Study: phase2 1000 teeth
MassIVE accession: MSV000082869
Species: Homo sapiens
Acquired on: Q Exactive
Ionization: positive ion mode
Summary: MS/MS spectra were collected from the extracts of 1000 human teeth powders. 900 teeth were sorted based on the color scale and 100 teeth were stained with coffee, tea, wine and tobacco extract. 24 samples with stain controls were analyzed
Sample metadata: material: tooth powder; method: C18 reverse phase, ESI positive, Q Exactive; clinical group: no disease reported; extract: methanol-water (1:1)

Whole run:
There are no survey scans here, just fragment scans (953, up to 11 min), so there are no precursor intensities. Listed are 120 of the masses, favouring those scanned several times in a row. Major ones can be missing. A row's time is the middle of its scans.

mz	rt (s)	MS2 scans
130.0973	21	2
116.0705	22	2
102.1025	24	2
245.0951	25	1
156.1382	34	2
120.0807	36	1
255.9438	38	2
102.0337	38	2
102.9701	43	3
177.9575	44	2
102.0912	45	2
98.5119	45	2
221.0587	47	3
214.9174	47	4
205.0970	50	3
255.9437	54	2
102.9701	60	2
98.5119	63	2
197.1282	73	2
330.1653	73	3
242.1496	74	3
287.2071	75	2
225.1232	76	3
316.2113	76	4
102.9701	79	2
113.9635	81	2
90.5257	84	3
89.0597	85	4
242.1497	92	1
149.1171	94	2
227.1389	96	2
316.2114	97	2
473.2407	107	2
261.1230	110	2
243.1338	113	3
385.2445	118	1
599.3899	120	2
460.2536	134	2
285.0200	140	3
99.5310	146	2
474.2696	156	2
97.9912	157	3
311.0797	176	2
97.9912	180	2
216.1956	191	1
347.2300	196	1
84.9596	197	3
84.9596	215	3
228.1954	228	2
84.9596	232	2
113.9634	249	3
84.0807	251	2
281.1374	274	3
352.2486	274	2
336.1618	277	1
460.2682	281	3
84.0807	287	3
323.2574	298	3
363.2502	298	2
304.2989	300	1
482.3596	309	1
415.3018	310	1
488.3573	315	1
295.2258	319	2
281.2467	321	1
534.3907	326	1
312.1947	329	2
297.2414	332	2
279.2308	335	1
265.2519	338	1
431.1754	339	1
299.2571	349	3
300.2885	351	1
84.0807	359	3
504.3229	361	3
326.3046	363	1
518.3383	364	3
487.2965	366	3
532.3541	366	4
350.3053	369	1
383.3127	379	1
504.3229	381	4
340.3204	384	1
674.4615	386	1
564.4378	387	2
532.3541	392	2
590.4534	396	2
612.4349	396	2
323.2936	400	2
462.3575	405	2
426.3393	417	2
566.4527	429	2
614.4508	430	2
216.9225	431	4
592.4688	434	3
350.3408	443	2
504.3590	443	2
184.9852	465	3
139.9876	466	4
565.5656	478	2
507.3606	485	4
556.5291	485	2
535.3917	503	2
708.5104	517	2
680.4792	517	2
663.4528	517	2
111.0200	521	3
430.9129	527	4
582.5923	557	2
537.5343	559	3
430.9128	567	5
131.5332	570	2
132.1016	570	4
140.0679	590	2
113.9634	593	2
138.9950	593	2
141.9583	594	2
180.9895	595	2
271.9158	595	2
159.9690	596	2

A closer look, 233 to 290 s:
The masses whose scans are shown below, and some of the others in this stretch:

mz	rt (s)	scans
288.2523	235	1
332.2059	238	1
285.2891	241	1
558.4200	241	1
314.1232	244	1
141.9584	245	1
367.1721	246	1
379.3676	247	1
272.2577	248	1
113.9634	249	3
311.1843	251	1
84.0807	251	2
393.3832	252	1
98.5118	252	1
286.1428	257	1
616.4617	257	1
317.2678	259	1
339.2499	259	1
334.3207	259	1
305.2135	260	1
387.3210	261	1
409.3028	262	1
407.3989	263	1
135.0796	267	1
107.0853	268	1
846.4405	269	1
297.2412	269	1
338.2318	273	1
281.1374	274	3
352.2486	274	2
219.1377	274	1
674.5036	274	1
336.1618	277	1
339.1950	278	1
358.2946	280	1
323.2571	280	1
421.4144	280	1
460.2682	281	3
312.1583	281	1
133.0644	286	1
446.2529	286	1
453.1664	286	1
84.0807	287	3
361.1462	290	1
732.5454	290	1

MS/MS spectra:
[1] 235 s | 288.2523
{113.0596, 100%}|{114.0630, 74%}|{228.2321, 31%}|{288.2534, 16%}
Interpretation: The ion is C16H34NO3+. A better scan would help confirm this. Estimated probability 0.96.
Assigned peaks:
m/z 113.0596 C6H9O2+
m/z 228.2321 C14H30NO+
m/z 288.2534 C16H34NO3+ precursor

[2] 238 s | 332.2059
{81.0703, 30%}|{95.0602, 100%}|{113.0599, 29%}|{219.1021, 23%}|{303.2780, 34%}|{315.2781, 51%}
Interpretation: The ion is C16H30NO6+. A better scan would help confirm this.

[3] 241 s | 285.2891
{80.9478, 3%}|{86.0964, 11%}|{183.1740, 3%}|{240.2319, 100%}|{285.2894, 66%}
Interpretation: Likely N-[3-(Dimethylamino)propyl]dodecanamide, CCCCCCCCCCCC(=O)NCCCN(C)C or a close isomer (C17H36N2O, [M+H]+). Estimated probability 0.88.
Assigned peaks:
m/z 86.0964 C5H12N+
m/z 240.2319 C15H30NO+
m/z 285.2894 C17H37N2O+ precursor

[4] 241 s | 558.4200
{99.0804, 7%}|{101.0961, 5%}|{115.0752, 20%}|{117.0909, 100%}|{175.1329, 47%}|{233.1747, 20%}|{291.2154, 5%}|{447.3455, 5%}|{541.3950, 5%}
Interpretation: Tentatively PPG (9), CC(O)COC(C)COC(C)COC(C)COC(C)COC(C)COC(C)COC(C)COC(C)CO (C27H56O10, [M+NH4]+). Estimated probability 0.67.
Assigned peaks:
m/z 99.0804 C6H11O+
m/z 101.0961 C6H13O+
m/z 115.0752 C6H11O2+
m/z 117.0909 C6H13O2+
m/z 175.1329 C9H19O3+
m/z 233.1747 C12H25O4+
m/z 291.2154 C15H31O5+
m/z 541.3950 C27H57O10+
Possible structures for C27H56O10 [M+NH4]+ (probability):
PPG (9), CC(O)COC(C)COC(C)COC(C)COC(C)COC(C)COC(C)COC(C)COC(C)CO 67%
other 33%

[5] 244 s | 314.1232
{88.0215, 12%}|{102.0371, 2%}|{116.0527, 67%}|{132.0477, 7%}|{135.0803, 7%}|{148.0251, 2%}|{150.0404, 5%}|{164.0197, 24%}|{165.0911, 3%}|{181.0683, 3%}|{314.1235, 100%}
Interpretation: Ranked ion formulas (unconfirmed): C15H24NO2S2+ 0.78. Top candidate: [M+H]+ of C15H23NO2S2. Assuming C15H24NO2S2+: peaks explained: 181.0683 C10H13OS+, 165.0911 C10H13O2+, 164.0197 C5H10NOS2+, 150.0404 C5H12NS2+, 135.0803 C9H11O+, 132.0477 C5H10NOS+, 116.0527 C5H10NS+, 88.0215 C3H6NS+. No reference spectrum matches.

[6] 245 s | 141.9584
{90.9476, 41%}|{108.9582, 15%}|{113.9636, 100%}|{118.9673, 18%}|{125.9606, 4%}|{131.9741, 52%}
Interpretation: Reads as inorganic or metal-containing ion. Estimated probability 0.80.

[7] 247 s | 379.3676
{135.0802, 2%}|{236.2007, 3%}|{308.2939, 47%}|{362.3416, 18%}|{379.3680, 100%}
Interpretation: Tentative composition C24H47N2O+. Estimated probability 0.85.
Assigned peaks:
m/z 135.0802 C9H11O+
m/z 236.2007 C15H26NO+
m/z 308.2939 C20H38NO+
m/z 362.3416 C24H44NO+
m/z 379.3680 C24H47N2O+ precursor

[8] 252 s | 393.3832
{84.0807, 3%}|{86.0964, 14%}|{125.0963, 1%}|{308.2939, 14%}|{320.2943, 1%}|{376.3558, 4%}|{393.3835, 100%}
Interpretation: The ion is C25H49N2O+. Estimated probability 0.96.
Assigned peaks:
m/z 84.0807 C5H10N+
m/z 86.0964 C5H12N+
m/z 125.0963 C8H13O+
m/z 308.2939 C20H38NO+
m/z 320.2943 C21H38NO+
m/z 376.3558 C25H46NO+
m/z 393.3835 C25H49N2O+ precursor

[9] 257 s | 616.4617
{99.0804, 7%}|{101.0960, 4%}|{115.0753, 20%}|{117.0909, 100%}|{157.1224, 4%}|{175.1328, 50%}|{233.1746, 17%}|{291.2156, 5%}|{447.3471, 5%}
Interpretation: [M+NH4]+ of C30H62O11: PPG (10), CC(O)COC(C)COC(C)COC(C)COC(C)COC(C)COC(C)COC(C)COC(C)COC(C)CO, or an isomer much like it. Estimated probability 0.95.
Assigned peaks:
m/z 99.0804 C6H11O+
m/z 101.0960 C6H13O+
m/z 115.0753 C6H11O2+
m/z 117.0909 C6H13O2+
m/z 175.1328 C9H19O3+
m/z 233.1746 C12H25O4+
m/z 291.2156 C15H31O5+
Possible structures for C30H62O11 [M+NH4]+ (probability):
PPG (10), CC(O)COC(C)COC(C)COC(C)COC(C)COC(C)COC(C)COC(C)COC(C)COC(C)CO 48%
CC(O)COC(C)COC(C)COC(C)COC(C)COCC(C)OCC(C)OCC(C)OCC(C)OCC(C)O 10%
other 42%

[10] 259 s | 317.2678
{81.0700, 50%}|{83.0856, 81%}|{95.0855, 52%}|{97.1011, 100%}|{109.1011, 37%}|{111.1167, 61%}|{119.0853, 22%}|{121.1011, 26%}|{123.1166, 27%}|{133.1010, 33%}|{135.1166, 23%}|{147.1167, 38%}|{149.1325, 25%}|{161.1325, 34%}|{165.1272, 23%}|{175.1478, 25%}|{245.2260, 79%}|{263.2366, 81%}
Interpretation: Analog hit: 8-hydroxy-8-(3-octyloxiran-2-yl)octanoic acid | CCCCCCCCC1OC1C(O)CCCCCCC(=O)O | [M+H]+ | delta +2.0157 | +H2. Ion C18H37O4+, neutral C18H36O4. The link is tentative.
Assigned peaks:
m/z 81.0700 C6H9+
m/z 83.0856 C6H11+
m/z 95.0855 C7H11+
m/z 97.1011 C7H13+
m/z 109.1011 C8H13+
m/z 111.1167 C8H15+
m/z 119.0853 C9H11+
m/z 121.1011 C9H13+
m/z 123.1166 C9H15+
m/z 133.1010 C10H13+
m/z 135.1166 C10H15+
m/z 147.1167 C11H15+
m/z 149.1325 C11H17+
m/z 161.1325 C12H17+
m/z 165.1272 C11H17O+
m/z 245.2260 C18H29+
m/z 263.2366 C18H31O+

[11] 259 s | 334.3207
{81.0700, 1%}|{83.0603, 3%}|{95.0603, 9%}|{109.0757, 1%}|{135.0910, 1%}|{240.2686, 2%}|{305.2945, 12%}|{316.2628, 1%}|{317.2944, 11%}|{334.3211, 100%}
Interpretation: The ion is C21H40N3+. Estimated probability 0.98.
Assigned peaks:
m/z 81.0700 C6H9+
m/z 83.0603 C4H7N2+
m/z 95.0603 C5H7N2+
m/z 109.0757 C6H9N2+
m/z 135.0910 C8H11N2+
m/z 240.2686 C16H34N+
m/z 305.2945 C20H37N2+
m/z 317.2944 C21H37N2+
m/z 334.3211 C21H40N3+ precursor

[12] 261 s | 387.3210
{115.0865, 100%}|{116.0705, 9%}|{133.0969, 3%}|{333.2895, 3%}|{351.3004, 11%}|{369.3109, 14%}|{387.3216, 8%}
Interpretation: Tentatively 3-hydroxyhexadecanoyl ornithine, CCCCCCCCCCCCCC(O)CC(=O)NC(CCCN)C(=O)O or a related isomer (C21H42N2O4, [M+H]+). Estimated probability 0.62.
Assigned peaks:
m/z 115.0865 C5H11N2O+
m/z 116.0705 C5H10NO2+
m/z 351.3004 C21H39N2O2+
m/z 369.3109 C21H41N2O3+
m/z 387.3216 C21H43N2O4+ precursor

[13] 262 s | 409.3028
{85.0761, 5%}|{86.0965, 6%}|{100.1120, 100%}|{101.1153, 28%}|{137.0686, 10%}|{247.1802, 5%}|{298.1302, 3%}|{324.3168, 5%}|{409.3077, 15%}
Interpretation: Comes out with scan 12, and together they fit one molecule, C21H42N2O4, as [M+H]+ there and [M+Na]+ here. That would make the ion C21H42N2NaO4+.
Assigned peaks:
m/z 85.0761 C4H9N2+
m/z 86.0965 C5H12N+
m/z 100.1120 C6H14N+
m/z 137.0686 C5H10N2NaO+
m/z 409.3077 C21H42N2NaO4+ precursor

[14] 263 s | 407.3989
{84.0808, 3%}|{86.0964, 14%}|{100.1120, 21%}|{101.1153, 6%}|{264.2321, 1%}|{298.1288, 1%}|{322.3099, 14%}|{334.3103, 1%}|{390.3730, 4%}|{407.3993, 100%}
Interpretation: The ion is C26H51N2O+. Estimated probability 0.94.
Assigned peaks:
m/z 84.0808 C5H10N+
m/z 86.0964 C5H12N+
m/z 100.1120 C6H14N+
m/z 322.3099 C21H40NO+
m/z 334.3103 C22H40NO+
m/z 390.3730 C26H48NO+
m/z 407.3993 C26H51N2O+ precursor

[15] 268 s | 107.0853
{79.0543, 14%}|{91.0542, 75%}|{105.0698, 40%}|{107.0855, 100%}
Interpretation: The ion is C8H11+. Estimated probability 1.00.
Assigned peaks:
m/z 79.0543 C6H7+
m/z 91.0542 C7H7+
m/z 107.0855 C8H11+ precursor

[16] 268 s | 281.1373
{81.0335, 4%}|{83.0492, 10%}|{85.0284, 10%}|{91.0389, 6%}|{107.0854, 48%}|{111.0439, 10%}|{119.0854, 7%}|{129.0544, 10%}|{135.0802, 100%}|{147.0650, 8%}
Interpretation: The ion is C15H21O5+. Estimated probability 0.99.
Assigned peaks:
m/z 81.0335 C5H5O+
m/z 83.0492 C5H7O+
m/z 85.0284 C4H5O2+
m/z 91.0389 C3H7O3+
m/z 107.0854 C8H11+
m/z 111.0439 C6H7O2+
m/z 119.0854 C9H11+
m/z 129.0544 C6H9O3+
m/z 135.0802 C9H11O+
m/z 147.0650 C6H11O4+
Possible structures for C15H22O6 [M+H-H2O]+ (probability):
Cc1ccc(C2OC(CO)C(O)C(C(O)CO)O2)cc1C 9%
Cc1ccc(C2OCC(O)C(C(O)C(O)CO)O2)c(C)c1 5%
other 86%

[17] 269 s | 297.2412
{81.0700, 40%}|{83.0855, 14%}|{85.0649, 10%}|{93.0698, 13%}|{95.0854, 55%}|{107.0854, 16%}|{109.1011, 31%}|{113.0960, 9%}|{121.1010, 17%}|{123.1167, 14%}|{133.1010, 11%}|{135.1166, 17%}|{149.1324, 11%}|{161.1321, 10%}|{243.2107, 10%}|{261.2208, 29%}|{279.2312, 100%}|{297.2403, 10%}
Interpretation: The ion is C18H33O3+. Estimated probability 1.00.
Assigned peaks:
m/z 81.0700 C6H9+
m/z 83.0855 C6H11+
m/z 85.0649 C5H9O+
m/z 93.0698 C7H9+
m/z 95.0854 C7H11+
m/z 107.0854 C8H11+
m/z 109.1011 C8H13+
m/z 113.0960 C7H13O+
m/z 121.1010 C9H13+
m/z 123.1167 C9H15+
m/z 133.1010 C10H13+
m/z 135.1166 C10H15+
m/z 149.1324 C11H17+
m/z 161.1321 C12H17+
m/z 243.2107 C18H27+
m/z 261.2208 C18H29O+
m/z 279.2312 C18H31O2+
m/z 297.2403 C18H33O3+ precursor

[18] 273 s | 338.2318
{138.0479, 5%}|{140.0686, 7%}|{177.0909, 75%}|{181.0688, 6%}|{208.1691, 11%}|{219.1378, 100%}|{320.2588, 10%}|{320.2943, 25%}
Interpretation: Ranked ion formulas (unconfirmed): C19H32NO4+ 0.47. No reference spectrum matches.

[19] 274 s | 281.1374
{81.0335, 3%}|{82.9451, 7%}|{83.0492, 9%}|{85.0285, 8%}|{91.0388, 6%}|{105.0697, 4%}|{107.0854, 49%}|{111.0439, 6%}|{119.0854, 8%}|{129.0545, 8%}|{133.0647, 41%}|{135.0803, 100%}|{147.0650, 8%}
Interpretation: The ion is C15H21O5+. Estimated probability 0.99.
Assigned peaks:
m/z 83.0492 C5H7O+
m/z 85.0285 C4H5O2+
m/z 91.0388 C3H7O3+
m/z 105.0697 C8H9+
m/z 107.0854 C8H11+
m/z 111.0439 C6H7O2+
m/z 119.0854 C9H11+
m/z 129.0545 C6H9O3+
m/z 133.0647 C9H9O+
m/z 135.0803 C9H11O+
m/z 147.0650 C6H11O4+

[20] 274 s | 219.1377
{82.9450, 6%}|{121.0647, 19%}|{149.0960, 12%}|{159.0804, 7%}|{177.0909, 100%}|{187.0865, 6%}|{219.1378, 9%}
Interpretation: The ion is C14H19O2+. Estimated probability 1.00.
Assigned peaks:
m/z 121.0647 C8H9O+
m/z 149.0960 C10H13O+
m/z 159.0804 C11H11O+
m/z 177.0909 C11H13O2+
m/z 219.1378 C14H19O2+ precursor

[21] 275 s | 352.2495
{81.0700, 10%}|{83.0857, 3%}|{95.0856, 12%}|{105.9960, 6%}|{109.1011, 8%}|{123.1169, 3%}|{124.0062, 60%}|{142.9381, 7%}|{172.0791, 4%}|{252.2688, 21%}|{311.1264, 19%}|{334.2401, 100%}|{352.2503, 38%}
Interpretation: Likely formula C17H37NO4S ([M+H]+, ion C17H38NO4S+). Estimated probability 0.98.
Assigned peaks:
m/z 81.0700 C6H9+
m/z 95.0856 C7H11+
m/z 105.9960 C2H4NO2S+
m/z 109.1011 C8H13+
m/z 124.0062 C2H6NO3S+
m/z 252.2688 C17H34N+
m/z 334.2401 C17H36NO3S+
m/z 352.2503 C17H38NO4S+ precursor

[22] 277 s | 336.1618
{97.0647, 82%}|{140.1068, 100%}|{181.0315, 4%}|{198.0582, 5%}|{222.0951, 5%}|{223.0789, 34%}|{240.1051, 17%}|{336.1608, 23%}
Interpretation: Likely formula C18H25NO3S ([M+H]+, ion C18H26NO3S+). Estimated probability 0.82.
Assigned peaks:
m/z 97.0647 C6H9O+
m/z 140.1068 C8H14NO+
m/z 198.0582 C9H12NO2S+
m/z 222.0951 C12H16NOS+
m/z 223.0789 C12H15O2S+
m/z 240.1051 C12H18NO2S+
m/z 336.1608 C18H26NO3S+ precursor

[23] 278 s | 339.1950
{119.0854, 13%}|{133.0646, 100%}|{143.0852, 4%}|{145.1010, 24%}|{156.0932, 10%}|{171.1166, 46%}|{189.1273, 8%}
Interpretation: The ion is C22H27O3+. Estimated probability 1.00.
Assigned peaks:
m/z 119.0854 C9H11+
m/z 133.0646 C9H9O+
m/z 145.1010 C11H13+
m/z 156.0932 C12H12+•
m/z 171.1166 C13H15+
m/z 189.1273 C13H17O+

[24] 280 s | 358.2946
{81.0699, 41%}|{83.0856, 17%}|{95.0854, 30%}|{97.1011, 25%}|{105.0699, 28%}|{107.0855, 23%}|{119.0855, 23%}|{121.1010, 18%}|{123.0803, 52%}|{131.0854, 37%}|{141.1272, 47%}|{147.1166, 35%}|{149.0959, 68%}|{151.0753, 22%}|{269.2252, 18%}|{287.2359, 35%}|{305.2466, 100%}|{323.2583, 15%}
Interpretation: The ion is C20H40NO4+. Estimated probability 0.96.
Assigned peaks:
m/z 81.0699 C6H9+
m/z 83.0856 C6H11+
m/z 95.0854 C7H11+
m/z 97.1011 C7H13+
m/z 105.0699 C8H9+
m/z 107.0855 C8H11+
m/z 119.0855 C9H11+
m/z 121.1010 C9H13+
m/z 123.0803 C8H11O+
m/z 131.0854 C10H11+
m/z 141.1272 C9H17O+
m/z 147.1166 C11H15+
m/z 149.0959 C10H13O+
m/z 151.0753 C9H11O2+
m/z 269.2252 C20H29+
m/z 287.2359 C20H31O+
m/z 305.2466 C20H33O2+
m/z 323.2583 C20H35O3+

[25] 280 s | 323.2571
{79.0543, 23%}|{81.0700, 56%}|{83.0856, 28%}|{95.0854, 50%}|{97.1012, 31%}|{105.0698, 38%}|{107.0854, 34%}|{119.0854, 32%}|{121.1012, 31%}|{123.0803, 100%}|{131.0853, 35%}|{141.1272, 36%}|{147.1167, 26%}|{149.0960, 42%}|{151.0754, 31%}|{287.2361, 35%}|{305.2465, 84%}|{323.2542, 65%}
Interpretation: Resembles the [M+H-2H2O]+ spectrum of FA 18:2;O3 (m/z 293.2111); the precursor differs by +C2H6. Ion formula C20H35O3+. Treat the relationship as a lead only.
Assigned peaks:
m/z 79.0543 C6H7+
m/z 81.0700 C6H9+
m/z 83.0856 C6H11+
m/z 95.0854 C7H11+
m/z 97.1012 C7H13+
m/z 105.0698 C8H9+
m/z 107.0854 C8H11+
m/z 119.0854 C9H11+
m/z 121.1012 C9H13+
m/z 123.0803 C8H11O+
m/z 131.0853 C10H11+
m/z 147.1167 C11H15+
m/z 149.0960 C10H13O+
m/z 287.2361 C20H31O+
m/z 305.2465 C20H33O2+
m/z 323.2542 C20H35O3+ precursor

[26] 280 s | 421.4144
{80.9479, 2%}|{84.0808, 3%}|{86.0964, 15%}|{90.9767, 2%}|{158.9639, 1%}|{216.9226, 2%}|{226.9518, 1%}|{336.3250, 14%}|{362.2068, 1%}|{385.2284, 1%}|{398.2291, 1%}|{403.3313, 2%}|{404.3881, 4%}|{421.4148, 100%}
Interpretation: The ion is C27H53N2O+. Estimated probability 0.97.
Assigned peaks:
m/z 84.0808 C5H10N+
m/z 86.0964 C5H12N+
m/z 336.3250 C22H42NO+
m/z 404.3881 C27H50NO+
m/z 421.4148 C27H53N2O+ precursor

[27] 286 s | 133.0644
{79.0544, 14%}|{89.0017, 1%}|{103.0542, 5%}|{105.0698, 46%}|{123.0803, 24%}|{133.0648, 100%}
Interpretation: The ion is C9H9O+. Estimated probability 1.00.
Assigned peaks:
m/z 79.0544 C6H7+
m/z 103.0542 C8H7+
m/z 105.0698 C8H9+
m/z 133.0648 C9H9O+ precursor

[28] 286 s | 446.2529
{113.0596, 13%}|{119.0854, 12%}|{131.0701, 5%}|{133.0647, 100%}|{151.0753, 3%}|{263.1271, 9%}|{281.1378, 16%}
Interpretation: Likely formula C25H32O6 ([M+NH4]+, ion C25H36NO6+). Estimated probability 0.93.
Assigned peaks:
m/z 113.0596 C6H9O2+
m/z 119.0854 C9H11+
m/z 131.0701 C6H11O3+
m/z 133.0647 C9H9O+
m/z 263.1271 C15H19O4+
m/z 281.1378 C15H21O5+
Possible structures for C25H32O6 [M+NH4]+ (probability):
Cc1ccc(C2OC3COC(c4ccc(C(C)C)cc4)OC3C(C(O)CO)O2)cc1C 18%
Cc1ccc(C2OCC3OC(c4ccc(C(C)C)cc4)OC(C(O)CO)C3O2)cc1C 10%
Cc1ccc(C2OC(C(O)CO)C3OC(c4ccc(C)c(C)c4)OC(C)C3O2)cc1C 5%
other 67%

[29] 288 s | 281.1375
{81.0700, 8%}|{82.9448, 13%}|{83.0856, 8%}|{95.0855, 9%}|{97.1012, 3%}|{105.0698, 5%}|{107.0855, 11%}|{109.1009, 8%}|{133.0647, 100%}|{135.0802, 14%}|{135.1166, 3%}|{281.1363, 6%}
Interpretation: The ion is C15H21O5+. Estimated probability 0.99.
Assigned peaks:
m/z 81.0700 C6H9+
m/z 83.0856 C6H11+
m/z 95.0855 C7H11+
m/z 105.0698 C8H9+
m/z 107.0855 C8H11+
m/z 109.1009 C8H13+
m/z 133.0647 C9H9O+
m/z 135.0802 C9H11O+
m/z 281.1363 C15H21O5+ precursor

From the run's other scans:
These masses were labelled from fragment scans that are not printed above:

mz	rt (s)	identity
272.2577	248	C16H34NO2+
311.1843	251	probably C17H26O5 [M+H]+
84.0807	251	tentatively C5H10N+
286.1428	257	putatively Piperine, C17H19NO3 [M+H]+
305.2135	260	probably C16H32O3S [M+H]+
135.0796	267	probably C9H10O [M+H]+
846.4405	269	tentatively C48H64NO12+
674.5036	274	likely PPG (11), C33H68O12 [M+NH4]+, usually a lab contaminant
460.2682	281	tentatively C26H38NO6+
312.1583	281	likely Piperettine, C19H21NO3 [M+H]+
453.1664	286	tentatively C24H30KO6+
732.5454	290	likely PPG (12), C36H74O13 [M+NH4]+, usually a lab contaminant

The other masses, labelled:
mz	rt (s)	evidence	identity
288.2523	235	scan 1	probably C16H34NO3+
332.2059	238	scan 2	probably C16H30NO6+
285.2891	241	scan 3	likely N-[3-(Dimethylamino)propyl]dodecanamide or an isomer, C17H36N2O [M+H]+, usually a lab contaminant
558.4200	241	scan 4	tentatively PPG (9), C27H56O10 [M+NH4]+, usually a lab contaminant
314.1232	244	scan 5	unlabelled
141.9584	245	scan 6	probably an inorganic or metal-containing ion
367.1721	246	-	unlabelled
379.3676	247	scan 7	tentatively C24H47N2O+
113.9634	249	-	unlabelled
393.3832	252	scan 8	C25H49N2O+
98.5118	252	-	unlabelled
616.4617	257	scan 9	PPG (10) or an isomer, C30H62O11 [M+NH4]+, usually a lab contaminant
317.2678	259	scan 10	probably C18H36O4 [M+H]+
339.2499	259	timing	probably [M+Na]+ of the molecule that gives 317.2678 (C18H36O4)
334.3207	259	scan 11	C21H40N3+
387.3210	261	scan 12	tentatively 3-hydroxyhexadecanoyl ornithine or an isomer, C21H42N2O4 [M+H]+
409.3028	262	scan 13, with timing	probably [M+Na]+ of the molecule that gives 387.3210 (tentatively 3-hydroxyhexadecanoyl ornithine or an isomer)
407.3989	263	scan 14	C26H51N2O+
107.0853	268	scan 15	C8H11+
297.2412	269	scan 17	C18H33O3+
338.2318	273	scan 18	unlabelled
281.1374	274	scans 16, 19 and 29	C15H21O5+
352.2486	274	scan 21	probably C17H37NO4S [M+H]+
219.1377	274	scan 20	C14H19O2+
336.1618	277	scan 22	probably C18H25NO3S [M+H]+
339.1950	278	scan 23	C22H27O3+
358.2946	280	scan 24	C20H40NO4+
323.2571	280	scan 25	C20H35O3+
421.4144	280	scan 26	C27H53N2O+
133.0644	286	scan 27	C9H9O+
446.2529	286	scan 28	probably C25H32O6 [M+NH4]+
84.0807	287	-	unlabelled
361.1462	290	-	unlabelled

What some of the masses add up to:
- At 259 s, 2 masses probably come from one molecule, C18H36O4: 317.2678 [M+H]+ and 339.2499 [M+Na]+.
- At 261 s, 2 masses probably come from one molecule, tentatively 3-hydroxyhexadecanoyl ornithine or an isomer (C21H42N2O4): 387.3210 [M+H]+ and 409.3028 [M+Na]+.